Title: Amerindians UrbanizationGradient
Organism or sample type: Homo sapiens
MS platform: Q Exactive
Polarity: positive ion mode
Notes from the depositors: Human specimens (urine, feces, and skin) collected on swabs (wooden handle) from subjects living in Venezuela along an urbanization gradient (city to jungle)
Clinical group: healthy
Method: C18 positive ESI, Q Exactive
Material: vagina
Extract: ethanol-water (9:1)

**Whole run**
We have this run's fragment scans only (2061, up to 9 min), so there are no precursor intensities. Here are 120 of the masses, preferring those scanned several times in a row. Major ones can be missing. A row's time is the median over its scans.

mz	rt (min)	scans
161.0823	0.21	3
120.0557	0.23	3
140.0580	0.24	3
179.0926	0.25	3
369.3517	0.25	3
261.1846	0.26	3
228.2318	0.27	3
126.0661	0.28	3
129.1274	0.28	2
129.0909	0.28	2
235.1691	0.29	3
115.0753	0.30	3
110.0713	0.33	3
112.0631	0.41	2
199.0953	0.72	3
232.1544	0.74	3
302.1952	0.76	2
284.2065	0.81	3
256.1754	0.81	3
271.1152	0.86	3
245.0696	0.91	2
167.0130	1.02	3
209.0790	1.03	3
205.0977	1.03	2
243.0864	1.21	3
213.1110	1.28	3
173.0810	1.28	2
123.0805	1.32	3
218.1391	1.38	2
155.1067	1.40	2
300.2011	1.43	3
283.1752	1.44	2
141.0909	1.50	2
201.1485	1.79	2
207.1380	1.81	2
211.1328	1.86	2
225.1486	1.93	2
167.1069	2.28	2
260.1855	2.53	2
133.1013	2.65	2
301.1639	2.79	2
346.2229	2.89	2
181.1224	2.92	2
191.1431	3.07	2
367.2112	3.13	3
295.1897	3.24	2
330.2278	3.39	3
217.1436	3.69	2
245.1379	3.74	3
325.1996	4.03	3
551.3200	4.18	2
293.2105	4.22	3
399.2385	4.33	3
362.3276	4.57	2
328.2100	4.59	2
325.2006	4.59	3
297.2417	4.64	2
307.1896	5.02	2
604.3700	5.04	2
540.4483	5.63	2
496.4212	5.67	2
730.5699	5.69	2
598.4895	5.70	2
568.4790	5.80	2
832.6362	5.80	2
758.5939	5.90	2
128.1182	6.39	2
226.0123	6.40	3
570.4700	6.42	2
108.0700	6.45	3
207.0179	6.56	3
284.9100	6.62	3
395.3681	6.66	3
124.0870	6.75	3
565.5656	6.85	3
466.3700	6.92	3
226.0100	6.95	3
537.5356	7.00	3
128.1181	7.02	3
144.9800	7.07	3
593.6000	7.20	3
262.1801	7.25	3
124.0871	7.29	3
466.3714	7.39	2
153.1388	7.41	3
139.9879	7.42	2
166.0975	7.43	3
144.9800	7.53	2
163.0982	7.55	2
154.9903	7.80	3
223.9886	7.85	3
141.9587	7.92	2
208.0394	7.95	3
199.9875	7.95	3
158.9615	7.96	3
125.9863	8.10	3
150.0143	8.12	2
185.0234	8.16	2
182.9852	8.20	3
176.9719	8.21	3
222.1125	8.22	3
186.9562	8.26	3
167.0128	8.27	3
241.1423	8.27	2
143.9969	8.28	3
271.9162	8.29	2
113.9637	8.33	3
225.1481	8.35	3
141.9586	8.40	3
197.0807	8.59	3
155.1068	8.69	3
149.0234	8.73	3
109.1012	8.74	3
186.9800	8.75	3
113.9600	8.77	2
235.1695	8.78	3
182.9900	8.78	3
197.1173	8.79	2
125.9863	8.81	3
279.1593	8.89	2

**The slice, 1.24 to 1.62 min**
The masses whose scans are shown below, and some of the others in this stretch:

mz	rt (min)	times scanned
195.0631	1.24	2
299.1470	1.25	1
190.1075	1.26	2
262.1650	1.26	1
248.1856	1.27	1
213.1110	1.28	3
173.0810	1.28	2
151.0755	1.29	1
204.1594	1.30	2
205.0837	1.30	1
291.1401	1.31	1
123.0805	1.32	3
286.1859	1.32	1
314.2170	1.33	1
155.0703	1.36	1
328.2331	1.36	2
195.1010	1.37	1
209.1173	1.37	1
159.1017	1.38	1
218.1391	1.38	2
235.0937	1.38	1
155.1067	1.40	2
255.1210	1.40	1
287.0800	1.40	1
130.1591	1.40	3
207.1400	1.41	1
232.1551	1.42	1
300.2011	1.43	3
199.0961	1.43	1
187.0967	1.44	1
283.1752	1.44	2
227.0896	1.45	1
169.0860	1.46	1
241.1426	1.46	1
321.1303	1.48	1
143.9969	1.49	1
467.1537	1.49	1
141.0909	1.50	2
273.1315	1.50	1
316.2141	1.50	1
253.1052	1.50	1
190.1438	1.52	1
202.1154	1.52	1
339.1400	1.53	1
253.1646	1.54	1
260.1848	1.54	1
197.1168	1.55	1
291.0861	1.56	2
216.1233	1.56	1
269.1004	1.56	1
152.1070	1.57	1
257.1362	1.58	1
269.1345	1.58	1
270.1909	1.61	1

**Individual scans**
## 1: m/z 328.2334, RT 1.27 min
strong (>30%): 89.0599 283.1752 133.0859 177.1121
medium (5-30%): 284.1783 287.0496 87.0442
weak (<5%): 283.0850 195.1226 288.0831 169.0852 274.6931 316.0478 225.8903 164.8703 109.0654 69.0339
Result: [M+NH4]+ of C14H30O7; best candidate, uncertain: CCOCCOCCOCCOCCOCCOCCO. Likely class: Organooxygen compounds.
Ranked candidates for C14H30O7 [M+NH4]+: CCOCCOCCOCCOCCOCCOCCO: 0.62; something else: 0.38
Peaks: 283.1752 C12H27O7+; 195.1226 C8H19O5+; 177.1121 C8H17O4+; 169.0852 C9H13O3+; 133.0859 C6H13O3+; 89.0599 C4H9O2+; 87.0442 C4H7O2+

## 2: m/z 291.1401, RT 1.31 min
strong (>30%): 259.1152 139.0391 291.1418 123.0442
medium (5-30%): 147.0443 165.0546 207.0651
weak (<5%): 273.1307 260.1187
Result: Ion formula probably C11H24NaO7+. This ion alone may not settle the call.
Peaks: 291.1418 C11H24NaO7+ (precursor); 259.1152 C10H20NaO6+; 139.0391 C7H7O3+; 123.0442 C7H7O2+

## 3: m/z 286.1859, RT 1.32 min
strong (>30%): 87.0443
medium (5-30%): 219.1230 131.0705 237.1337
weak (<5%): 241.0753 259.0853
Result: C11H28NO7+; most likely C11H24O7 as [M+NH4]+. No structure assigned.
Ranked candidates for C11H24O7 [M+NH4]+: COC(O)COCCOCCOCCOCCO: 0.15; something else: 0.85
Peaks: 237.1337 C10H21O6+; 219.1230 C10H19O5+; 131.0705 C6H11O3+; 87.0443 C4H7O2+

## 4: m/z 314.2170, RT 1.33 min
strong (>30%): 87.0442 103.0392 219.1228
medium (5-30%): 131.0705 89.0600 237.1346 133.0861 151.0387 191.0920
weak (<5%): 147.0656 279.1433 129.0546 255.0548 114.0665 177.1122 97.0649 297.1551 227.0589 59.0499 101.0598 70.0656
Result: Likely magnesium adduct ion: MgC13H30N4O3+.

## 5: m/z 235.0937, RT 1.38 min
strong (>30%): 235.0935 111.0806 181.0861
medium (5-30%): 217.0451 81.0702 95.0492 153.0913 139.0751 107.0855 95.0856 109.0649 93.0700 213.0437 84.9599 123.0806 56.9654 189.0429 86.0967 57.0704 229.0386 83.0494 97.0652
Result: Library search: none. Formula: undetermined. Small ions: 111.0806 C7H11O+, 109.0649 C7H9O+, 107.0855 C8H11+, 97.0652 C6H9O+, 95.0856 C7H11+, 95.0492 C6H7O+, 93.0700 C7H9+, 83.0494 C5H7O+, 81.0702 C6H9+, 57.0704 C4H9+.

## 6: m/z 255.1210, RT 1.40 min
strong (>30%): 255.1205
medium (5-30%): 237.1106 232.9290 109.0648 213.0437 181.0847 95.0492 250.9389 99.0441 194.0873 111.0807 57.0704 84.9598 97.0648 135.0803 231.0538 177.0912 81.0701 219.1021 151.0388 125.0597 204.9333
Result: C11H20NaO5+; most likely C11H20O5 as [M+Na]+. No structure assigned.
Peaks: 255.1205 C11H20NaO5+ (precursor); 237.1106 C11H18NaO4+; 181.0847 C8H14NaO3+; 177.0912 C11H13O2+; 125.0597 C7H9O2+; 111.0807 C7H11O+; 109.0648 C7H9O+; 99.0441 C5H7O2+; 97.0648 C6H9O+; 95.0492 C6H7O+; 81.0701 C6H9+; 57.0704 C4H9+

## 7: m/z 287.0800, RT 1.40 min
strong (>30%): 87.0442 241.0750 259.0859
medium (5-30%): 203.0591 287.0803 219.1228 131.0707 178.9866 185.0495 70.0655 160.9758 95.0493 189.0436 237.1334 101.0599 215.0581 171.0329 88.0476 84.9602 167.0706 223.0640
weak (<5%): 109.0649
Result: Reads as metal adduct ion.

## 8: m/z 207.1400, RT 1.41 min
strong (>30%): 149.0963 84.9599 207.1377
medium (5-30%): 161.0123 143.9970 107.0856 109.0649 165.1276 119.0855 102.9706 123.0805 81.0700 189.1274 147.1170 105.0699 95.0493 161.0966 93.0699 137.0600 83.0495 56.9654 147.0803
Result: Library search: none. Formula: undetermined. Small ions: 165.1276 C11H17O+, 149.0963 C10H13O+, 147.1170 C11H15+, 109.0649 C7H9O+, 107.0856 C8H11+, 95.0493 C6H7O+, 93.0699 C7H9+, 83.0495 C5H7O+, 81.0700 C6H9+.

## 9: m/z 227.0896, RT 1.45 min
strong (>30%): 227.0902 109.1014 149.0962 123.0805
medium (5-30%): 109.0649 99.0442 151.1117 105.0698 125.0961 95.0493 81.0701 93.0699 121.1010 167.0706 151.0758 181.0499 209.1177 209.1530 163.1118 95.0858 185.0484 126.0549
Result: C9H16NaO5+; most likely C9H16O5 as [M+Na]+. No structure assigned. This ion alone may not settle the call.
Peaks: 227.0902 C9H16NaO5+ (precursor); 167.0706 C9H11O3+; 151.0758 C9H11O2+; 109.1014 C8H13+; 109.0649 C7H9O+; 105.0698 C8H9+; 99.0442 C5H7O2+; 95.0858 C7H11+; 95.0493 C6H7O+; 93.0699 C7H9+; 81.0701 C6H9+

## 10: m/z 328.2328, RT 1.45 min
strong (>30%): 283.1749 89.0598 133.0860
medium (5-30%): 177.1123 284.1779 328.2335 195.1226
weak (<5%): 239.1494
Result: [M+NH4]+ of C14H30O7; best candidate, uncertain: CCOCCOCCOCCOCCOCCOCCO. Likely class: Organooxygen compounds.
Ranked candidates for C14H30O7 [M+NH4]+: CCOCCOCCOCCOCCOCCOCCO: 0.63; something else: 0.37
Peaks: 328.2335 C14H34NO7+ (precursor); 283.1749 C12H27O7+; 239.1494 C10H23O6+; 195.1226 C8H19O5+; 177.1123 C8H17O4+; 133.0860 C6H13O3+; 89.0598 C4H9O2+

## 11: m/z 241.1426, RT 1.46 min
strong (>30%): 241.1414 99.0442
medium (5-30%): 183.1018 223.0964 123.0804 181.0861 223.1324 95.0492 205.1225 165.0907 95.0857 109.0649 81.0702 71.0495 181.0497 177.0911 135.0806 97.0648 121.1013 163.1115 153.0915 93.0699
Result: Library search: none. Formula: undetermined. Mass differences fit H2O to 223.1324, 2 H2O to 205.1225, C6H10O4 to 95.0857. Small ions: 153.0915 C9H13O2+, 109.0649 C7H9O+, 99.0442 C5H7O2+, 97.0648 C6H9O+, 95.0857 C7H11+, 95.0492 C6H7O+, 93.0699 C7H9+, 81.0702 C6H9+, 71.0495 C4H7O+.

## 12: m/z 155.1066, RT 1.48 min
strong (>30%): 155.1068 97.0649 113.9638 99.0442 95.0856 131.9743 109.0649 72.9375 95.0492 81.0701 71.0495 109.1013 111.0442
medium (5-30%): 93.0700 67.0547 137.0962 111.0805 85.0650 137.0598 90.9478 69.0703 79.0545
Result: C9H15O2+; most likely C9H14O2 as [M+H]+. No structure assigned.
Peaks: 155.1068 C9H15O2+ (precursor); 137.0962 C9H13O+; 111.0805 C7H11O+; 111.0442 C6H7O2+; 109.1013 C8H13+; 109.0649 C7H9O+; 99.0442 C5H7O2+; 97.0649 C6H9O+; 95.0856 C7H11+; 95.0492 C6H7O+; 93.0700 C7H9+; 85.0650 C5H9O+; 81.0701 C6H9+; 79.0545 C6H7+; 71.0495 C4H7O+; 69.0703 C5H9+; 67.0547 C5H7+

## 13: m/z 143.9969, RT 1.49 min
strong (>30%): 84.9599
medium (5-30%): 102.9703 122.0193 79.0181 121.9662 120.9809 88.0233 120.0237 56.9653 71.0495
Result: Reads as inorganic or metal-containing ion. This scan alone may not settle the call.

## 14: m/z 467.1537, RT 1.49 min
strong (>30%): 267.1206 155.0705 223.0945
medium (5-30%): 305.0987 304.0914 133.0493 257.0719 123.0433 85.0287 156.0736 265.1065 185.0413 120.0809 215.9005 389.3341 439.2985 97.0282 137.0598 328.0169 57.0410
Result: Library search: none. Formula: undetermined. Small ions: 155.0705 C8H11O3+, 120.0809 C8H10N+, 85.0287 C4H5O2+.

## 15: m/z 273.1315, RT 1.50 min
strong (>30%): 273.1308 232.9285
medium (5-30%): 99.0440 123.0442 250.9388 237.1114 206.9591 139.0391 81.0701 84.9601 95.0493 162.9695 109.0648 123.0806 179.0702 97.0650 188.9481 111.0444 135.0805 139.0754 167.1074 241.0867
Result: Ion formula probably C11H22NaO6+. This ion alone may not settle the call.
Peaks: 273.1308 C11H22NaO6+ (precursor); 167.1074 C10H15O2+; 139.0754 C8H11O2+; 139.0391 C7H7O3+; 123.0442 C7H7O2+; 111.0444 C6H7O2+; 109.0648 C7H9O+; 99.0440 C5H7O2+; 97.0650 C6H9O+; 95.0493 C6H7O+; 81.0701 C6H9+

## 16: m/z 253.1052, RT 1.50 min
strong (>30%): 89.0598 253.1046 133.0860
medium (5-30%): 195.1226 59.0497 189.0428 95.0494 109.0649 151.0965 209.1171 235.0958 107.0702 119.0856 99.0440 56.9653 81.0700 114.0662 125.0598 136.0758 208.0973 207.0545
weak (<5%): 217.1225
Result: Ion formula probably C11H18NaO5+. This scan alone may not settle the call.
Peaks: 253.1046 C11H18NaO5+ (precursor); 151.0965 C6H15O4+; 133.0860 C6H13O3+; 125.0598 C7H9O2+; 119.0856 C9H11+; 109.0649 C7H9O+; 107.0702 C4H11O3+; 99.0440 C5H7O2+; 95.0494 C6H7O+; 89.0598 C4H9O2+; 81.0700 C6H9+; 59.0497 C3H7O+

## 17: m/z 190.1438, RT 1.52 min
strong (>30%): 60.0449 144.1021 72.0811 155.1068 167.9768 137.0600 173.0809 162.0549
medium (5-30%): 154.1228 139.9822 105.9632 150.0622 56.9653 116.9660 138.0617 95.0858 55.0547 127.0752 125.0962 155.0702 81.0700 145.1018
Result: C9H20NO3+; most likely C9H19NO3 as [M+H]+. No structure assigned.
Peaks: 155.1068 C9H15O2+; 154.1228 C9H16NO+; 144.1021 C7H14NO2+; 127.0752 C7H11O2+; 95.0858 C7H11+; 81.0700 C6H9+; 72.0811 C4H10N+; 60.0449 C2H6NO+; 55.0547 C4H7+

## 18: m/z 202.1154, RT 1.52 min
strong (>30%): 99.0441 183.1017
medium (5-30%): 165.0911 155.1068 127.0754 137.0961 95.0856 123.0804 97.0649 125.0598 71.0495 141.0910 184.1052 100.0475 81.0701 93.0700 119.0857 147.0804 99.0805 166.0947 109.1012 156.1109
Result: C10H17O4+; most likely C10H16O4 as [M+H]+. No structure assigned. What was isolated is the M+1 isotope of that ion.

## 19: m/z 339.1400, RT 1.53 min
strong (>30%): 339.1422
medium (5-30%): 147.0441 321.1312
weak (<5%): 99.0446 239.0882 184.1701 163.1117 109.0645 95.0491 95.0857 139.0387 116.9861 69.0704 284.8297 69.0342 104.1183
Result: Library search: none. Tentative formulas, best first: C13H27N2O4S2+, score 0.09. Small ions: 104.1183 C4H14N3+, 99.0446 C5H7O2+, 95.0857 C7H11+, 95.0491 C6H7O+, 69.0704 C5H9+, 69.0342 C4H5O+.

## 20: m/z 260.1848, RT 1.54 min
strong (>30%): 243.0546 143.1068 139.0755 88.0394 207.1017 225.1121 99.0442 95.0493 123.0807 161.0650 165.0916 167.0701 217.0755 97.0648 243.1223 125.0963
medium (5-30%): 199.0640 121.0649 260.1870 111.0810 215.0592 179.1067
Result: The ion is C13H26NO4+. This scan alone may not settle the call.
Peaks: 260.1870 C13H26NO4+ (precursor); 179.1067 C11H15O2+; 165.0916 C10H13O2+; 143.1068 C8H15O2+; 139.0755 C8H11O2+; 121.0649 C8H9O+; 111.0810 C7H11O+; 99.0442 C5H7O2+; 97.0648 C6H9O+; 95.0493 C6H7O+

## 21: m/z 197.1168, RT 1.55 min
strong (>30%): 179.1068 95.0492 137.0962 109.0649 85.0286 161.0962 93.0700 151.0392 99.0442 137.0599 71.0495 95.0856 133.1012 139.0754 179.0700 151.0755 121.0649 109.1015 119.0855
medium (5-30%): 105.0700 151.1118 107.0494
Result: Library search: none. Formula: undetermined. Mass differences fit H2O to 179.1068, 2 H2O to 161.0962, C2H4O2 to 137.0962, CH2O2 + H2O to 133.1012. Small ions: 151.1118 C10H15O+, 137.0962 C9H13O+, 133.1012 C10H13+, 121.0649 C8H9O+, 119.0855 C9H11+, 109.1015 C8H13+, 109.0649 C7H9O+, 107.0494 C7H7O+, 105.0700 C8H9+, 99.0442 C5H7O2+, 95.0856 C7H11+, 95.0492 C6H7O+, 93.0700 C7H9+, 85.0286 C4H5O2+, 71.0495 C4H7O+.

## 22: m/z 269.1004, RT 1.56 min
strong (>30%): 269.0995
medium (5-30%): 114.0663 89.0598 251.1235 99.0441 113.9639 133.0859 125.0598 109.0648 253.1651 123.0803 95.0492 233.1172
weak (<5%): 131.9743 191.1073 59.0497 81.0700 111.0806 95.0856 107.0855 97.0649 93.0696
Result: Ion formula probably C11H18NaO6+. This ion alone may not settle the call.
Peaks: 269.0995 C11H18NaO6+ (precursor); 133.0859 C6H13O3+; 125.0598 C7H9O2+; 111.0806 C7H11O+; 109.0648 C7H9O+; 107.0855 C8H11+; 99.0441 C5H7O2+; 97.0649 C6H9O+; 95.0856 C7H11+; 95.0492 C6H7O+; 93.0696 C7H9+; 89.0598 C4H9O2+; 81.0700 C6H9+; 59.0497 C3H7O+

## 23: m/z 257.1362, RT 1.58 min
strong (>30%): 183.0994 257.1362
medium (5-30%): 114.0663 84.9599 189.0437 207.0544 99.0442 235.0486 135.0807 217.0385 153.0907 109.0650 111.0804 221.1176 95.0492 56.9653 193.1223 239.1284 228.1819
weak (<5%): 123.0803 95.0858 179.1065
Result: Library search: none. Tentative formulas, best first: C9H17N6O3+, score 0.33. Small ions: 114.0663 C4H8N3O+.

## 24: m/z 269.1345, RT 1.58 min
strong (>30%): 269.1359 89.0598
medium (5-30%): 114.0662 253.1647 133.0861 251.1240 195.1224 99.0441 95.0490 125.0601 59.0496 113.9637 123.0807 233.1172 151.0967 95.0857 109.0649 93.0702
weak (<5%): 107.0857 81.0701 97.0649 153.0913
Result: Ion formula probably C12H22NaO5+. This ion alone may not settle the call.
Peaks: 269.1359 C12H22NaO5+ (precursor); 195.1224 C8H19O5+; 153.0913 C9H13O2+; 151.0967 C6H15O4+; 133.0861 C6H13O3+; 125.0601 C7H9O2+; 109.0649 C7H9O+; 107.0857 C8H11+; 99.0441 C5H7O2+; 97.0649 C6H9O+; 95.0857 C7H11+; 95.0490 C6H7O+; 93.0702 C7H9+; 89.0598 C4H9O2+; 81.0701 C6H9+; 59.0496 C3H7O+

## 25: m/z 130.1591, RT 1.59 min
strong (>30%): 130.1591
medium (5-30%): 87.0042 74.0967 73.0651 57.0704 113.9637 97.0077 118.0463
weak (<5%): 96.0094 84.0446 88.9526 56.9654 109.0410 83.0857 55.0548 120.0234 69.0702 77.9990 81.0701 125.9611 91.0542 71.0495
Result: Ion formula probably C8H20N+.

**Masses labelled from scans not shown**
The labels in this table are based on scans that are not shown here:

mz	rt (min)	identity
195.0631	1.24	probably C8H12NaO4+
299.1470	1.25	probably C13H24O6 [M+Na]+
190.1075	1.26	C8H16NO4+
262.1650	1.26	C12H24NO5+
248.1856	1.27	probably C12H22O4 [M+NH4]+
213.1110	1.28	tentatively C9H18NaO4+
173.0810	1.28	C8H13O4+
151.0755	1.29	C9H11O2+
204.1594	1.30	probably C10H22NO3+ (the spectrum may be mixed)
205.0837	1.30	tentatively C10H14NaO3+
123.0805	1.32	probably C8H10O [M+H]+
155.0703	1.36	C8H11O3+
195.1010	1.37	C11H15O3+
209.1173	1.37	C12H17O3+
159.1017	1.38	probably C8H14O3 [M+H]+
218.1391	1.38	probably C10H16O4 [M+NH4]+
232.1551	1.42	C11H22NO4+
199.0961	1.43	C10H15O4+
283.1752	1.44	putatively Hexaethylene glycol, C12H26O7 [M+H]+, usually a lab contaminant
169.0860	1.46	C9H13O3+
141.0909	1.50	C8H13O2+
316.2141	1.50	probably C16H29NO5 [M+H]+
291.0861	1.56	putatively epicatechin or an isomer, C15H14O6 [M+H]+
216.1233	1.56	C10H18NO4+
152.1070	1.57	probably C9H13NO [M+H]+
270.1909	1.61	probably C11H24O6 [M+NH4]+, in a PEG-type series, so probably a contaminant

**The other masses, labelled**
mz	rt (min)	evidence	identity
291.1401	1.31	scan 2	tentatively C11H24NaO7+
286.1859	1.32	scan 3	probably C11H24O7 [M+NH4]+
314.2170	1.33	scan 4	probably a magnesium adduct ion, in a PEG-type series, so probably a contaminant
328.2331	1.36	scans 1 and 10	tentatively CCOCCOCCOCCOCCOCCOCCO, C14H30O7 [M+NH4]+, usually a lab contaminant
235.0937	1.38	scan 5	unknown
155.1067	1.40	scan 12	probably C9H14O2 [M+H]+
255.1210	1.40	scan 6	probably C11H20O5 [M+Na]+
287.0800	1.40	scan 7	probably a metal adduct ion
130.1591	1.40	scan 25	tentatively C8H20N+
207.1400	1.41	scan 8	unknown
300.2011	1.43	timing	probably [M+NH4]+ of the molecule that gives 283.1752 (putatively Hexaethylene glycol), usually a lab contaminant
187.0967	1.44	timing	probably [M+H-H2O]+ of the molecule that gives 227.0896 (C9H16O5)
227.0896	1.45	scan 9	probably C9H16O5 [M+Na]+
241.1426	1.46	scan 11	unknown
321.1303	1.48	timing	probably [M+K]+ of the molecule that gives 283.1752 (putatively Hexaethylene glycol), usually a lab contaminant
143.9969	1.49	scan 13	probably an inorganic or metal-containing ion
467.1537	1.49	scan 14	unknown
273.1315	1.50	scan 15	tentatively C11H22NaO6+
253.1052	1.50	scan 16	tentatively C11H18NaO5+
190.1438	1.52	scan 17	probably C9H19NO3 [M+H]+
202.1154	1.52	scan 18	perhaps an isotope peak of C10H17O4+
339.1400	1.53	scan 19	unknown
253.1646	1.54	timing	probably [M+H]+ of the molecule that gives 270.1909 (C11H24O6), in a PEG-type series, so probably a contaminant
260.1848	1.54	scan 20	probably C13H26NO4+
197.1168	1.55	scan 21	unknown
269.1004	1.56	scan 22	tentatively C11H18NaO6+
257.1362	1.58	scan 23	unknown
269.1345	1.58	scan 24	tentatively C12H22NaO5+

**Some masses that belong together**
- At 1.44 min, 3 masses probably come from one molecule, putatively Hexaethylene glycol (C12H26O7), usually a lab contaminant: 283.1752 [M+H]+, 300.2011 [M+NH4]+ and 321.1303 [M+K]+.
- At 1.45 min, 2 masses probably come from one molecule, C9H16O5: 227.0896 [M+Na]+ and 187.0967 [M+H-H2O]+.
- At 1.61 min, 2 masses probably come from one molecule, C11H24O6, in a PEG-type series, so probably a contaminant: 270.1909 [M+NH4]+ and 253.1646 [M+H]+.